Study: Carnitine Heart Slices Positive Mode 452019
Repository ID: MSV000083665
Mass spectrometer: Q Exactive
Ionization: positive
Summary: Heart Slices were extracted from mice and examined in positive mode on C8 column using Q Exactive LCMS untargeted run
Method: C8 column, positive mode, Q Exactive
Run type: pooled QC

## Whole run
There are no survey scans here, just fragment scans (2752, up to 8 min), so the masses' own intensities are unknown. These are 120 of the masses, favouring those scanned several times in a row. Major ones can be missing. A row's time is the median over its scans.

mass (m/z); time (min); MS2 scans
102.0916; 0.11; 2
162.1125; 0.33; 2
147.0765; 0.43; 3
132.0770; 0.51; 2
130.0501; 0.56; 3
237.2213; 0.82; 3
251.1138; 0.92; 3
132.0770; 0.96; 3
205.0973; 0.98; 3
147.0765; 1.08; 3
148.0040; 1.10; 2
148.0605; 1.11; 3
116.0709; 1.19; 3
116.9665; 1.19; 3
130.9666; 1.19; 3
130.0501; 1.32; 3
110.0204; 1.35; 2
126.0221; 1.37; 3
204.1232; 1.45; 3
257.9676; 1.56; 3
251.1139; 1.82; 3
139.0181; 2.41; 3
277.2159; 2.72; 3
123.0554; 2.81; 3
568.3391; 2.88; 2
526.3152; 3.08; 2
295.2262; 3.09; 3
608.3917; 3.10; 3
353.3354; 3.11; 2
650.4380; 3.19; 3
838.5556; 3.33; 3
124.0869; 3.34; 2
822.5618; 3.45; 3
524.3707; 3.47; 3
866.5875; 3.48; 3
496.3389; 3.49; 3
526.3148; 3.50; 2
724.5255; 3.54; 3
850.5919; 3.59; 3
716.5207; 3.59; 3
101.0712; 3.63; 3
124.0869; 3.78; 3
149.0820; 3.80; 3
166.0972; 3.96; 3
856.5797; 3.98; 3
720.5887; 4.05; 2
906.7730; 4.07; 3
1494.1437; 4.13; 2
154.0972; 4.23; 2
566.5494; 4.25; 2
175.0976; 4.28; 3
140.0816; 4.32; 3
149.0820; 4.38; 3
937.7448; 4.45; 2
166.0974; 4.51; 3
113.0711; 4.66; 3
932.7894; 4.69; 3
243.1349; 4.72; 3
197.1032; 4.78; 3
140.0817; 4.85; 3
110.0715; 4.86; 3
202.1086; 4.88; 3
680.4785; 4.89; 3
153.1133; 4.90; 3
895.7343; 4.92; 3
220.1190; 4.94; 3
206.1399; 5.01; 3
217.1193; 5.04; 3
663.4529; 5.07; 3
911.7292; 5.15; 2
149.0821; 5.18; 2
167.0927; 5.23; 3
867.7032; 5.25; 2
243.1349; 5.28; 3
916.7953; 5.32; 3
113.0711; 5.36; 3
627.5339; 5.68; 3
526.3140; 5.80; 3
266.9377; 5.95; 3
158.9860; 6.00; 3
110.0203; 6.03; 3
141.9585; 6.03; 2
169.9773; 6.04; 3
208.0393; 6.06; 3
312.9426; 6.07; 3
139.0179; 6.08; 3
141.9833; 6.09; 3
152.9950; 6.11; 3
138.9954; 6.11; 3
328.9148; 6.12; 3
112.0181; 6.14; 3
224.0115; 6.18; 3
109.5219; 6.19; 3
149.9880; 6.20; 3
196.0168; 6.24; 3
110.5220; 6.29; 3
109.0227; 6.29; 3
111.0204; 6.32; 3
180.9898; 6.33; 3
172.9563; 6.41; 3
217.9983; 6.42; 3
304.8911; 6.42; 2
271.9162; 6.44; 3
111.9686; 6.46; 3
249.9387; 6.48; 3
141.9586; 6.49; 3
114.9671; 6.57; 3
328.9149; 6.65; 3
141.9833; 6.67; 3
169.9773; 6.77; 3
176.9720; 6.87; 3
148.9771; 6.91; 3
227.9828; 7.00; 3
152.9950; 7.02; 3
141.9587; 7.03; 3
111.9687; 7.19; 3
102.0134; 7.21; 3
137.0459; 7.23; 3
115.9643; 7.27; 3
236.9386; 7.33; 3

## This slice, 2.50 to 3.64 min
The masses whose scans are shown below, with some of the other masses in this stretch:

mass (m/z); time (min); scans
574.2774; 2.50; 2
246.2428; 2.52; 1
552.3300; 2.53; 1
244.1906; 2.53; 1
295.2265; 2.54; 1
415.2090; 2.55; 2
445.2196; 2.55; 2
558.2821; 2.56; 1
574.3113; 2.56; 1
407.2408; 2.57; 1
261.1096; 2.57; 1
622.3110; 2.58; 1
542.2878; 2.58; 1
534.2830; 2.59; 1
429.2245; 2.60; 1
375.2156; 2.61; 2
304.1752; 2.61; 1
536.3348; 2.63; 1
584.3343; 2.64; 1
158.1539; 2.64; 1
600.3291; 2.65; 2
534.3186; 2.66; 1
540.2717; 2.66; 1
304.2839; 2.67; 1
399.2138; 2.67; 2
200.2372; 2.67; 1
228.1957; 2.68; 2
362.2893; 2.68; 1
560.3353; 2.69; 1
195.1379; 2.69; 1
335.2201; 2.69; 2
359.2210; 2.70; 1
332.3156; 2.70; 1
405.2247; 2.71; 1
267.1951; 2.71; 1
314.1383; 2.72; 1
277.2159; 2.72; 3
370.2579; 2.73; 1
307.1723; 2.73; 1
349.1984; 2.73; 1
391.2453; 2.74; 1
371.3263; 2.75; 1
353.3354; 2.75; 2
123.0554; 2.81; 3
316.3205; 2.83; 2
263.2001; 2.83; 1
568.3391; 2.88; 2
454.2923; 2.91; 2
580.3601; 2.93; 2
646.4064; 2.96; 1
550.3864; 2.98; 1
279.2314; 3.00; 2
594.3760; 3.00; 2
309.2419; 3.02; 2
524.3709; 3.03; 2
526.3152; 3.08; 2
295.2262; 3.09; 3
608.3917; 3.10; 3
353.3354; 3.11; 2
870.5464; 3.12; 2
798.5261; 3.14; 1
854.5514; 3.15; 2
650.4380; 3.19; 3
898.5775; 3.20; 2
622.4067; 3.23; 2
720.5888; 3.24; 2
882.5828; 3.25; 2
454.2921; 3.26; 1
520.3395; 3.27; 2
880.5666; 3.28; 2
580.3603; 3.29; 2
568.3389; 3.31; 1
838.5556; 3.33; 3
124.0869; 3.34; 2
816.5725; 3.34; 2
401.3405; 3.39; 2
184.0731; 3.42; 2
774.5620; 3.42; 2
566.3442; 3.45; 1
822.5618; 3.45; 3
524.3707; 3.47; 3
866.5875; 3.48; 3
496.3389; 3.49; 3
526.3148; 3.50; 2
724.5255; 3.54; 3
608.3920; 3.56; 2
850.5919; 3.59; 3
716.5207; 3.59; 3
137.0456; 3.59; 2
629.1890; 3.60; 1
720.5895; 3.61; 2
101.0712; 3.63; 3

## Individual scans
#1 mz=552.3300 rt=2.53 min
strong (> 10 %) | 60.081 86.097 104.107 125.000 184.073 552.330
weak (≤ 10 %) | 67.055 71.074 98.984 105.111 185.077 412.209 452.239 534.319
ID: A weak lead: LPC 18:2;O2, C26H50NO9P, [M+H]+.
Peak formulas, by exact mass:
  552.330 C26H51NO9P+ (precursor)
  534.319 C26H49NO8P+ (H2O lost)
  184.073 C5H15NO4P+
  125.000 C2H6O4P+
  104.107 C5H14NO+
  98.984 H4O4P+
  86.097 C5H12N+
  60.081 C3H10N+

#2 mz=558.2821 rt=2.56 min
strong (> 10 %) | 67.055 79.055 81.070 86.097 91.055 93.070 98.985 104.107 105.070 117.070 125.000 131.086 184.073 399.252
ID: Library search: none. Candidate ion formulas, none certain: C27H45NO9P+, score 0.83; C32H41NNaO6+, score 0.12. If right, neutral C27H44NO9P, [M+H]+. Under C27H45NO9P+: assigned ions: 184.073 C5H15NO4P+, 131.086 C10H11+, 125.000 C2H6O4P+, 117.070 C9H9+, 105.070 C8H9+, 104.107 C5H14NO+, 98.985 H4O4P+, 93.070 C7H9+, 91.055 C7H7+, 86.097 C5H12N+, 81.070 C6H9+, 79.055 C6H7+, 67.055 C5H7+.

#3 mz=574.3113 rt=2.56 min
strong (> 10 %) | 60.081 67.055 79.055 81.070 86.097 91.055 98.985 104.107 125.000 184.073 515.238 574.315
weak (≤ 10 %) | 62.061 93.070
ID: Elutes with scan 1, and together they fit one molecule, C26H50NO9P, as [M+H]+ there and [M+Na]+ here. Going by this scan only: Ion formula probably C28H49NO9P+. This scan alone may not settle the call.
Peak formulas, by exact mass:
  574.315 C28H49NO9P+ (precursor)
  184.073 C5H15NO4P+
  125.000 C2H6O4P+
  104.107 C5H14NO+
  98.985 H4O4P+
  93.070 C7H9+
  91.055 C7H7+
  86.097 C5H12N+
  81.070 C6H9+
  79.055 C6H7+
  67.055 C5H7+
  62.061 C2H8NO+
  60.081 C3H10N+

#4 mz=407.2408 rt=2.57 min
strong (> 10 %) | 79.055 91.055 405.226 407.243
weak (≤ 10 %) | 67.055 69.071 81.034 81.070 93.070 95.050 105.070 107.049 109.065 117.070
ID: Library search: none. No confident formula. Small ions: 117.070 C9H9+, 109.065 C7H9O+, 107.049 C7H7O+, 105.070 C8H9+, 95.050 C6H7O+, 93.070 C7H9+, 91.055 C7H7+, 81.070 C6H9+, 81.034 C5H5O+, 79.055 C6H7+, 69.071 C5H9+, 67.055 C5H7+. Possible markers: 91.055 (benzyl or tropylium).

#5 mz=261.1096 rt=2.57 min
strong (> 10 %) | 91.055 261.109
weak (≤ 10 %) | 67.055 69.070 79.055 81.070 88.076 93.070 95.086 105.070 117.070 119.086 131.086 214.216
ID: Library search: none. No confident formula. Small ions: 131.086 C10H11+, 119.086 C9H11+, 117.070 C9H9+, 105.070 C8H9+, 95.086 C7H11+, 93.070 C7H9+, 91.055 C7H7+, 88.076 C4H10NO+, 81.070 C6H9+, 79.055 C6H7+, 69.070 C5H9+, 67.055 C5H7+. Possible markers: 91.055 (benzyl or tropylium).

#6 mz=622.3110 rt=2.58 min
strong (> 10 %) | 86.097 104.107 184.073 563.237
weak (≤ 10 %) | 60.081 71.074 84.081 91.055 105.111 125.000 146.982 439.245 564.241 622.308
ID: A weak lead: PC 22:5;O, C30H50NO9P, [M+Na]+.
Peak formulas, by exact mass:
  622.308 C30H50NNaO9P+ (precursor)
  563.237 C27H41NaO9P+ (C3H9N lost)
  146.982 C2H5NaO4P+
  104.107 C5H14NO+
  91.055 C7H7+
  86.097 C5H12N+
  84.081 C5H10N+
  60.081 C3H10N+

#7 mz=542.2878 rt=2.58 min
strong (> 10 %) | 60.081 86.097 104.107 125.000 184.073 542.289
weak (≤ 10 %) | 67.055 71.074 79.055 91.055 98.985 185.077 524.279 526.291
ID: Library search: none. Candidate ion formulas, none certain: C32H41NNaO5+, score 0.08. Small ions: 104.107 C5H14NO+, 91.055 C7H7+, 86.097 C5H12N+, 79.055 C6H7+, 60.081 C3H10N+. Possible markers: 104.107 (choline).

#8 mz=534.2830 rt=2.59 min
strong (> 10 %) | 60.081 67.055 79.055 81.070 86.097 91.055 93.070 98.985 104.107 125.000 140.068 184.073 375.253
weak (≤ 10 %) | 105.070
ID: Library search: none. Candidate ion formulas, none certain: C25H45NO9P+, score 0.50. Small ions: 105.070 C8H9+, 104.107 C5H14NO+, 93.070 C7H9+, 91.055 C7H7+, 86.097 C5H12N+, 81.070 C6H9+, 79.055 C6H7+, 67.055 C5H7+, 60.081 C3H10N+. Possible markers: 104.107 (choline), 91.055 (benzyl or tropylium).

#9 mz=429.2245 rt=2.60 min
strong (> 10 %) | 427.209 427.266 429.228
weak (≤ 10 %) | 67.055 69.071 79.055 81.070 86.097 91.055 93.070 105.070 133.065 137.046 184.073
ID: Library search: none. No confident formula. Small ions: 105.070 C8H9+, 93.070 C7H9+, 91.055 C7H7+, 86.097 C5H12N+, 81.070 C6H9+, 79.055 C6H7+, 69.071 C5H9+, 67.055 C5H7+. Possible markers: 91.055 (benzyl or tropylium).

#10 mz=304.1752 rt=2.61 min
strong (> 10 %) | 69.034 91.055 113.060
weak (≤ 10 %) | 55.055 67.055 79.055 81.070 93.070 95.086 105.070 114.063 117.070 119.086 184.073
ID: Tentatively C=C(C)C(=O)OCCOCCOCCOC(=O)C(=C)C or a related isomer (C14H22O6, [M+NH4]+).
Peak formulas, by exact mass:
  119.086 C9H11+
  117.070 C9H9+
  113.060 C6H9O2+
  105.070 C8H9+
  95.086 C7H11+
  93.070 C7H9+
  91.055 C7H7+
  81.070 C6H9+
  79.055 C6H7+
  69.034 C4H5O+
  67.055 C5H7+
  55.055 C4H7+
Candidates for C14H22O6 [M+NH4]+, with the chance of each:
  C=C(C)C(=O)OCCOCCOCCOC(=O)C(=C)C 31%
  none of these 69%

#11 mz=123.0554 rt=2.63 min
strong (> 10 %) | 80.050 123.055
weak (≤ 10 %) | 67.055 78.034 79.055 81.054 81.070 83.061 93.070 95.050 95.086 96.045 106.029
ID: [M+H]+ of C6H6N2O; best candidate, uncertain: Nicotinamide, NC(=O)c1cccnc1. Class: Pyridines and derivatives.
Peak formulas, by exact mass:
  123.055 C6H7N2O+ (precursor)
  106.029 C6H4NO+ (NH3 lost)
  96.045 C5H6NO+ (HCN lost)
  80.050 C5H6N+ (HNCO lost)
  78.034 C5H4N+ (CH3NO lost)
  67.055 C5H7+ (CN2O lost)
Candidates for C6H6N2O [M+H]+, with the chance of each:
  Nicotinamide, NC(=O)c1cccnc1 55%
  none of these 45%

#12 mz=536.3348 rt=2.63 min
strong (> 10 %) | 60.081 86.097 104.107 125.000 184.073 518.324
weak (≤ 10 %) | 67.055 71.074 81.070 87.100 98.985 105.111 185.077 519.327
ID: Likely formula C26H50NO8P ([M+H]+, ion C26H51NO8P+). Class: Glycerophospholipids.
Peak formulas, by exact mass:
  518.324 C26H49NO7P+ (H2O lost)
  184.073 C5H15NO4P+
  125.000 C2H6O4P+
  104.107 C5H14NO+
  98.985 H4O4P+
  86.097 C5H12N+
  60.081 C3H10N+

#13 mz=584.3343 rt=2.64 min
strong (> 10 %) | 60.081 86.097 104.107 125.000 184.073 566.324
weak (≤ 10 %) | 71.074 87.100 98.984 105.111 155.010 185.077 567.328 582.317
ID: A weak lead: LPC 22:6;O, C30H50NO8P, [M+H]+.
Peak formulas, by exact mass:
  566.324 C30H49NO7P+ (H2O lost)
  184.073 C5H15NO4P+
  125.000 C2H6O4P+
  104.107 C5H14NO+
  98.984 H4O4P+
  86.097 C5H12N+
  60.081 C3H10N+

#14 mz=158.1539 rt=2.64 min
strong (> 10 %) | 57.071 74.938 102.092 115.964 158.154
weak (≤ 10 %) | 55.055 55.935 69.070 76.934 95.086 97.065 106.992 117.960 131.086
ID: Likely formula C9H19NO ([M+H]+, ion C9H20NO+).
Peak formulas, by exact mass:
  158.154 C9H20NO+ (precursor)
  102.092 C5H12NO+ (C4H8 lost)
  95.086 C7H11+
  69.070 C5H9+ (C4H11NO lost)
  57.071 C4H9+
  55.055 C4H7+

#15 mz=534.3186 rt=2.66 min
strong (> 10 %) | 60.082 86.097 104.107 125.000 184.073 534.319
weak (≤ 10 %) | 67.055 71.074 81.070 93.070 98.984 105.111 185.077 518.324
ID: Likely the lipid PC 18:2 (C26H48NO8P, [M+H]+).
Peak formulas, by exact mass:
  534.319 C26H49NO8P+ (precursor)
  184.073 C5H15NO4P+
  125.000 C2H6O4P+
  104.107 C5H14NO+
  98.984 H4O4P+
  86.097 C5H12N+
  60.082 C3H10N+

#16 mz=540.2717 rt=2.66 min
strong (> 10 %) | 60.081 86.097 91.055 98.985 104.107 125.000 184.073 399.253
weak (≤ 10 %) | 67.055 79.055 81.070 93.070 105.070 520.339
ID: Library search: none. Candidate ion formulas, none certain: C27H43NO8P+, score 0.72. If right, neutral C27H42NO8P, [M+H]+. Under C27H43NO8P+: peaks explained: 184.073 C5H15NO4P+, 125.000 C2H6O4P+, 105.070 C8H9+, 104.107 C5H14NO+, 98.985 H4O4P+, 93.070 C7H9+, 91.055 C7H7+, 86.097 C5H12N+, 81.070 C6H9+, 79.055 C6H7+, 67.055 C5H7+, 60.081 C3H10N+. Losses from the precursor: C2H8NO4P to 399.253.

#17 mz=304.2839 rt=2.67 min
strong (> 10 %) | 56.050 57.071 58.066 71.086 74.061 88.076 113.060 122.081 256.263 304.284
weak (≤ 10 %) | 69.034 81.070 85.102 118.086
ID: Composition C17H38NO3+; not identified further. Class: Organonitrogen compounds. This scan alone may not settle the call.
Peak formulas, by exact mass:
  304.284 C17H38NO3+ (precursor)
  256.263 C16H34NO+ (CH4O2 lost)
  122.081 C4H12NO3+
  118.086 C5H12NO2+
  113.060 C6H9O2+
  88.076 C4H10NO+
  85.102 C6H13+
  81.070 C6H9+
  74.061 C3H8NO+
  71.086 C5H11+
  69.034 C4H5O+
  58.066 C3H8N+
  57.071 C4H9+
  56.050 C3H6N+

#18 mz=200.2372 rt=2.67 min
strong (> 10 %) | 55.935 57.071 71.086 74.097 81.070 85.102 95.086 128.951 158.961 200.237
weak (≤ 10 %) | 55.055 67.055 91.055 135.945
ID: Likely formula C13H26 ([M+NH4]+, ion C13H30N+).
Peak formulas, by exact mass:
  200.237 C13H30N+ (precursor)
  85.102 C6H13+
  71.086 C5H11+
  57.071 C4H9+
  55.055 C4H7+

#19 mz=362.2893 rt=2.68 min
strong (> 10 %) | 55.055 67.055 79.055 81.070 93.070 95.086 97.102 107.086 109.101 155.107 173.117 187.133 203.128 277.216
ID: Likely formula C19H36O5 ([M+NH4]+, ion C19H40NO5+). Class: Fatty Acyls.
Peak formulas, by exact mass:
  277.216 C18H29O2+
  203.128 C10H19O4+
  187.133 C10H19O3+
  173.117 C9H17O3+
  155.107 C9H15O2+
  109.101 C8H13+
  107.086 C8H11+
  97.102 C7H13+
  95.086 C7H11+
  93.070 C7H9+
  81.070 C6H9+
  79.055 C6H7+
  67.055 C5H7+
  55.055 C4H7+

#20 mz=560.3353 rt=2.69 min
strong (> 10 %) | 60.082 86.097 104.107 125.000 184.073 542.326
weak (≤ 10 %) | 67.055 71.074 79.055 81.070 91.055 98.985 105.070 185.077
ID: Likely formula C28H50NO8P ([M+H]+, ion C28H51NO8P+). Class: Glycerophospholipids.
Peak formulas, by exact mass:
  542.326 C28H49NO7P+ (H2O lost)
  184.073 C5H15NO4P+
  125.000 C2H6O4P+
  105.070 C8H9+
  104.107 C5H14NO+
  98.985 H4O4P+
  91.055 C7H7+
  86.097 C5H12N+
  81.070 C6H9+
  79.055 C6H7+
  67.055 C5H7+
  60.082 C3H10N+

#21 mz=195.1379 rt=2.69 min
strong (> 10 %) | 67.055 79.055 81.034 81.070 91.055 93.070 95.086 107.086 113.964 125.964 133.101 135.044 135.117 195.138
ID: Likely formula C12H18O2 ([M+H]+, ion C12H19O2+).
Peak formulas, by exact mass:
  195.138 C12H19O2+ (precursor)
  135.117 C10H15+ (C2H4O2 lost)
  133.101 C10H13+ (C2H6O2 lost)
  107.086 C8H11+ (C4H8O2 lost)
  95.086 C7H11+
  93.070 C7H9+
  91.055 C7H7+
  81.070 C6H9+
  81.034 C5H5O+
  79.055 C6H7+
  67.055 C5H7+

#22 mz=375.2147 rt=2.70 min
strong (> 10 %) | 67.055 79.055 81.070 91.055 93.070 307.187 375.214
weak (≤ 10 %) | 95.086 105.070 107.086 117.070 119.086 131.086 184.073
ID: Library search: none. No confident formula. Small ions: 131.086 C10H11+, 119.086 C9H11+, 117.070 C9H9+, 107.086 C8H11+, 105.070 C8H9+, 95.086 C7H11+, 93.070 C7H9+, 91.055 C7H7+, 81.070 C6H9+, 79.055 C6H7+, 67.055 C5H7+. Possible markers: 91.055 (benzyl or tropylium).

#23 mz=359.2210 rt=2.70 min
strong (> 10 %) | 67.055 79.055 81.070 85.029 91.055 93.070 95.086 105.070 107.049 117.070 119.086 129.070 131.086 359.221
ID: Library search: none. No confident formula. Small ions: 131.086 C10H11+, 129.070 C10H9+, 119.086 C9H11+, 117.070 C9H9+, 107.049 C7H7O+, 105.070 C8H9+, 95.086 C7H11+, 93.070 C7H9+, 91.055 C7H7+, 85.029 C4H5O2+, 81.070 C6H9+, 79.055 C6H7+, 67.055 C5H7+. Possible markers: 91.055 (benzyl or tropylium).

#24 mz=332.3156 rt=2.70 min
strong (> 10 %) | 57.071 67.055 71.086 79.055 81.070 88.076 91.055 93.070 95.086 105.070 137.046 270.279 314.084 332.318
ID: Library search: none. No confident formula. Small ions: 105.070 C8H9+, 95.086 C7H11+, 93.070 C7H9+, 91.055 C7H7+, 88.076 C4H10NO+, 81.070 C6H9+, 79.055 C6H7+, 71.086 C5H11+, 67.055 C5H7+, 57.071 C4H9+. Possible markers: 91.055 (benzyl or tropylium).

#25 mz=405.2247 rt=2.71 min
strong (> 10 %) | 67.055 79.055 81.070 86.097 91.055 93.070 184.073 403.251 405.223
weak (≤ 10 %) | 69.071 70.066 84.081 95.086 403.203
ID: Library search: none. No confident formula. Small ions: 95.086 C7H11+, 93.070 C7H9+, 91.055 C7H7+, 86.097 C5H12N+, 84.081 C5H10N+, 81.070 C6H9+, 79.055 C6H7+, 70.066 C4H8N+, 69.071 C5H9+, 67.055 C5H7+. Possible markers: 91.055 (benzyl or tropylium), 84.081 (lysine or pipecolate immonium), 70.066 (proline immonium).

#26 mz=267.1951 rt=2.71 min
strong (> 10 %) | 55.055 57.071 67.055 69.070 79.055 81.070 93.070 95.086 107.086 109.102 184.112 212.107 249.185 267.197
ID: Likely formula C16H26O3 ([M+H]+, ion C16H27O3+).
Peak formulas, by exact mass:
  267.197 C16H27O3+ (precursor)
  249.185 C16H25O2+ (H2O lost)
  109.102 C8H13+
  107.086 C8H11+
  95.086 C7H11+
  93.070 C7H9+
  81.070 C6H9+
  79.055 C6H7+
  69.070 C5H9+
  67.055 C5H7+
  57.071 C4H9+
  55.055 C4H7+

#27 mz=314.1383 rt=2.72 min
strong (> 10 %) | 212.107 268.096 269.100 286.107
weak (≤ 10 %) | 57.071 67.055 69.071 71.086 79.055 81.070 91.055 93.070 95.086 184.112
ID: [M+H]+ of C18H19NO4, probably Coumarin 314, CCOC(=O)c1cc2cc3c4c(c2oc1=O)CCCN4CCC3. Class: Coumarins and derivatives.
Peak formulas, by exact mass:
  286.107 C16H16NO4+ (C2H4 lost)
  268.096 C16H14NO3+ (C2H6O lost)
  212.107 C14H14NO+
  184.112 C13H14N+
  95.086 C7H11+
  93.070 C7H9+
  91.055 C7H7+ benzyl/tropylium
  81.070 C6H9+
  79.055 C6H7+
  71.086 C5H11+
  67.055 C5H7+
  57.071 C4H9+
Candidates for C18H19NO4 [M+H]+, with the chance of each:
  Coumarin 314, CCOC(=O)c1cc2cc3c4c(c2oc1=O)CCCN4CCC3 84%
  none of these 16%

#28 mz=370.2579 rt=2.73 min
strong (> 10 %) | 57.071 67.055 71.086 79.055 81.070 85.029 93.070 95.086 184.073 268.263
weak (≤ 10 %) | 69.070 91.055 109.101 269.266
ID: A weak lead: CAR 13:2;O, C20H35NO5, [M+H]+. This scan alone may not settle the call.
Peak formulas, by exact mass:
  268.263 C17H34NO+
  109.101 C8H13+
  95.086 C7H11+
  93.070 C7H9+
  91.055 C7H7+
  85.029 C4H5O2+
  81.070 C6H9+
  79.055 C6H7+
  71.086 C5H11+
  69.070 C5H9+
  67.055 C5H7+
  57.071 C4H9+

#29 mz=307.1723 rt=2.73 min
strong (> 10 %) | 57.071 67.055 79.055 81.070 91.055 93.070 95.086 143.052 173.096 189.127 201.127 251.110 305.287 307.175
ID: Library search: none. No confident formula. Losses from the precursor: C4H8 to 251.110. Small ions: 95.086 C7H11+, 93.070 C7H9+, 91.055 C7H7+, 81.070 C6H9+, 79.055 C6H7+, 67.055 C5H7+, 57.071 C4H9+. Possible markers: 91.055 (benzyl or tropylium).

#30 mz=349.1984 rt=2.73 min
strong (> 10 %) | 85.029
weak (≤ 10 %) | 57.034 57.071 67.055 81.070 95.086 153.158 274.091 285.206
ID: Ion formula probably C18H30NaO5+. This ion alone may not settle the call.
Peak formulas, by exact mass:
  85.029 C4H5O2+

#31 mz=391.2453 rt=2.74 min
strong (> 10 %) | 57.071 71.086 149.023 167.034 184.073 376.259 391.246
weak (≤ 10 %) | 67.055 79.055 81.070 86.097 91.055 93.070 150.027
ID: Ion formula probably C21H36NaO5+. This ion alone may not settle the call.
Peak formulas, by exact mass:
  391.246 C21H36NaO5+ (precursor)
  167.034 C8H7O4+
  149.023 C8H5O3+
  93.070 C7H9+
  91.055 C7H7+
  81.070 C6H9+
  79.055 C6H7+
  71.086 C5H11+
  67.055 C5H7+
  57.071 C4H9+

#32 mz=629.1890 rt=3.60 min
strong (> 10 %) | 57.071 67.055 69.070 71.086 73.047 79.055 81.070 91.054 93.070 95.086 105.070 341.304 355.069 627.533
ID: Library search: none. No confident formula. Small ions: 105.070 C8H9+, 95.086 C7H11+, 93.070 C7H9+, 91.054 C7H7+, 81.070 C6H9+, 79.055 C6H7+, 71.086 C5H11+, 69.070 C5H9+, 67.055 C5H7+, 57.071 C4H9+. Possible markers: 91.054 (benzyl or tropylium).

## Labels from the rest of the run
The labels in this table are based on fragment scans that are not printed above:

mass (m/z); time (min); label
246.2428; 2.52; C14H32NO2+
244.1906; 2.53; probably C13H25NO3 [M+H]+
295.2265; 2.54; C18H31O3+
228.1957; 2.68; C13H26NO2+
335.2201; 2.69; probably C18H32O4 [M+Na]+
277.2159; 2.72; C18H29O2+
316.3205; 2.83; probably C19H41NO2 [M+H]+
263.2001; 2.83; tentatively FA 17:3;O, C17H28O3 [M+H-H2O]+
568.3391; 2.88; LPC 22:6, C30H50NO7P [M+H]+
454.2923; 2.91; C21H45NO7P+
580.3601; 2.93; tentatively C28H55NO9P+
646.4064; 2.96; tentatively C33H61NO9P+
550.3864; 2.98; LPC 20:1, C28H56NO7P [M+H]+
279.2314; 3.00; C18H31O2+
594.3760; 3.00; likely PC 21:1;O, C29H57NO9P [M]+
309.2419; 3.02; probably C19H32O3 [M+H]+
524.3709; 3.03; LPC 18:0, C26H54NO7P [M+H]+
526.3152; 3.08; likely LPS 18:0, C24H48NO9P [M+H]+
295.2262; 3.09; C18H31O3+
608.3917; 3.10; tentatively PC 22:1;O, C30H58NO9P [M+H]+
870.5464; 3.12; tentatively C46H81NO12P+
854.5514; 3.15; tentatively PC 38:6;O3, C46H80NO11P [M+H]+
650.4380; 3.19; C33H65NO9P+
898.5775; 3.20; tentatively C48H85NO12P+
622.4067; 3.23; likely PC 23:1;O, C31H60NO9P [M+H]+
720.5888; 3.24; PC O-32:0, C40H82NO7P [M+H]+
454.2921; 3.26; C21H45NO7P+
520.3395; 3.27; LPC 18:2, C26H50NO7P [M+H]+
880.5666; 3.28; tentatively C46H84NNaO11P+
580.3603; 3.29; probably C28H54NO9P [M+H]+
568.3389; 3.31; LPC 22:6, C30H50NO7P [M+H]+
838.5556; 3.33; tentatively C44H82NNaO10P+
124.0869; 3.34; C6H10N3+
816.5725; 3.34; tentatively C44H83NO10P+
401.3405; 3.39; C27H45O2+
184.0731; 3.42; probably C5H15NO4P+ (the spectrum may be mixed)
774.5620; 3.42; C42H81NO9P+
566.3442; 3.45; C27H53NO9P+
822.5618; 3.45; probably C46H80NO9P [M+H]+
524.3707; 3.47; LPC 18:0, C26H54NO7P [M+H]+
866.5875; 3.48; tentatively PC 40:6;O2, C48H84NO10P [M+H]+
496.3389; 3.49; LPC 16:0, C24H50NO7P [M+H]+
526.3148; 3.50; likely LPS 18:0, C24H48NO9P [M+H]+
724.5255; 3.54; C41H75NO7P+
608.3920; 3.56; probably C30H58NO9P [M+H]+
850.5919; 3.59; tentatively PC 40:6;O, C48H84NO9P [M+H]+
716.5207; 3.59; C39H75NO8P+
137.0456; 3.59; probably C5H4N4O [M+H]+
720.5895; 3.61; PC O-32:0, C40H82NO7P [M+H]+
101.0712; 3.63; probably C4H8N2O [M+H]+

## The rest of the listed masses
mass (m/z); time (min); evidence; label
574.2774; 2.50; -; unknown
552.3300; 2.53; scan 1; tentatively LPC 18:2;O2, C26H50NO9P [M+H]+
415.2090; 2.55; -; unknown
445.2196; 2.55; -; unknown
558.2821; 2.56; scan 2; unknown
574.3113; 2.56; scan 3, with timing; tentatively C28H49NO9P+, though it may just be [M+Na]+ of the molecule that gives 552.3300 (tentatively LPC 18:2;O2)
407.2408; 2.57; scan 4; unknown
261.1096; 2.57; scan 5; unknown
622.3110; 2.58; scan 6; tentatively PC 22:5;O, C30H50NO9P [M+Na]+
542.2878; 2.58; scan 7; unknown
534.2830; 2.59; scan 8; unknown
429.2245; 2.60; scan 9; unknown
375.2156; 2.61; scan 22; unknown
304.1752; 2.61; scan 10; tentatively C=C(C)C(=O)OCCOCCOCCOC(=O)C(=C)C or an isomer, C14H22O6 [M+NH4]+, usually a lab contaminant
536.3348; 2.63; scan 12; probably C26H50NO8P [M+H]+
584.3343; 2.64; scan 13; tentatively LPC 22:6;O, C30H50NO8P [M+H]+
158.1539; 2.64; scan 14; probably C9H19NO [M+H]+
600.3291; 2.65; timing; probably [M+H]+ of the molecule that gives 622.3110 (tentatively PC 22:5;O)
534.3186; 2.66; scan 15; likely PC 18:2, C26H48NO8P [M+H]+
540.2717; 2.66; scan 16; unknown
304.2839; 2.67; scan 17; probably C17H38NO3+
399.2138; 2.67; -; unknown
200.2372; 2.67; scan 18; probably C13H26 [M+NH4]+
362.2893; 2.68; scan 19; probably C19H36O5 [M+NH4]+
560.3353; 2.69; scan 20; probably C28H50NO8P [M+H]+
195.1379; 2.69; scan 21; probably C12H18O2 [M+H]+
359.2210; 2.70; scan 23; unknown
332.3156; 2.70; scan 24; unknown
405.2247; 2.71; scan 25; unknown
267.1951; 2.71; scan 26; probably C16H26O3 [M+H]+
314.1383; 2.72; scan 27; likely Coumarin 314, C18H19NO4 [M+H]+, usually a lab contaminant
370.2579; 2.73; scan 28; tentatively CAR 13:2;O, C20H35NO5 [M+H]+
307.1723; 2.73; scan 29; unknown
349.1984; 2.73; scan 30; tentatively C18H30NaO5+
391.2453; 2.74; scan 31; tentatively C21H36NaO5+
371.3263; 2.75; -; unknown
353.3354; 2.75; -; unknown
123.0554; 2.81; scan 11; tentatively Nicotinamide, C6H6N2O [M+H]+
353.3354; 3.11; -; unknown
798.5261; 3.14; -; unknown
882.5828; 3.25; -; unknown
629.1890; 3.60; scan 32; unknown

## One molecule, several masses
- At 2.58 min, 2 masses probably come from one molecule, tentatively PC 22:5;O (C30H50NO9P): 622.3110 [M+Na]+ and 600.3291 [M+H]+.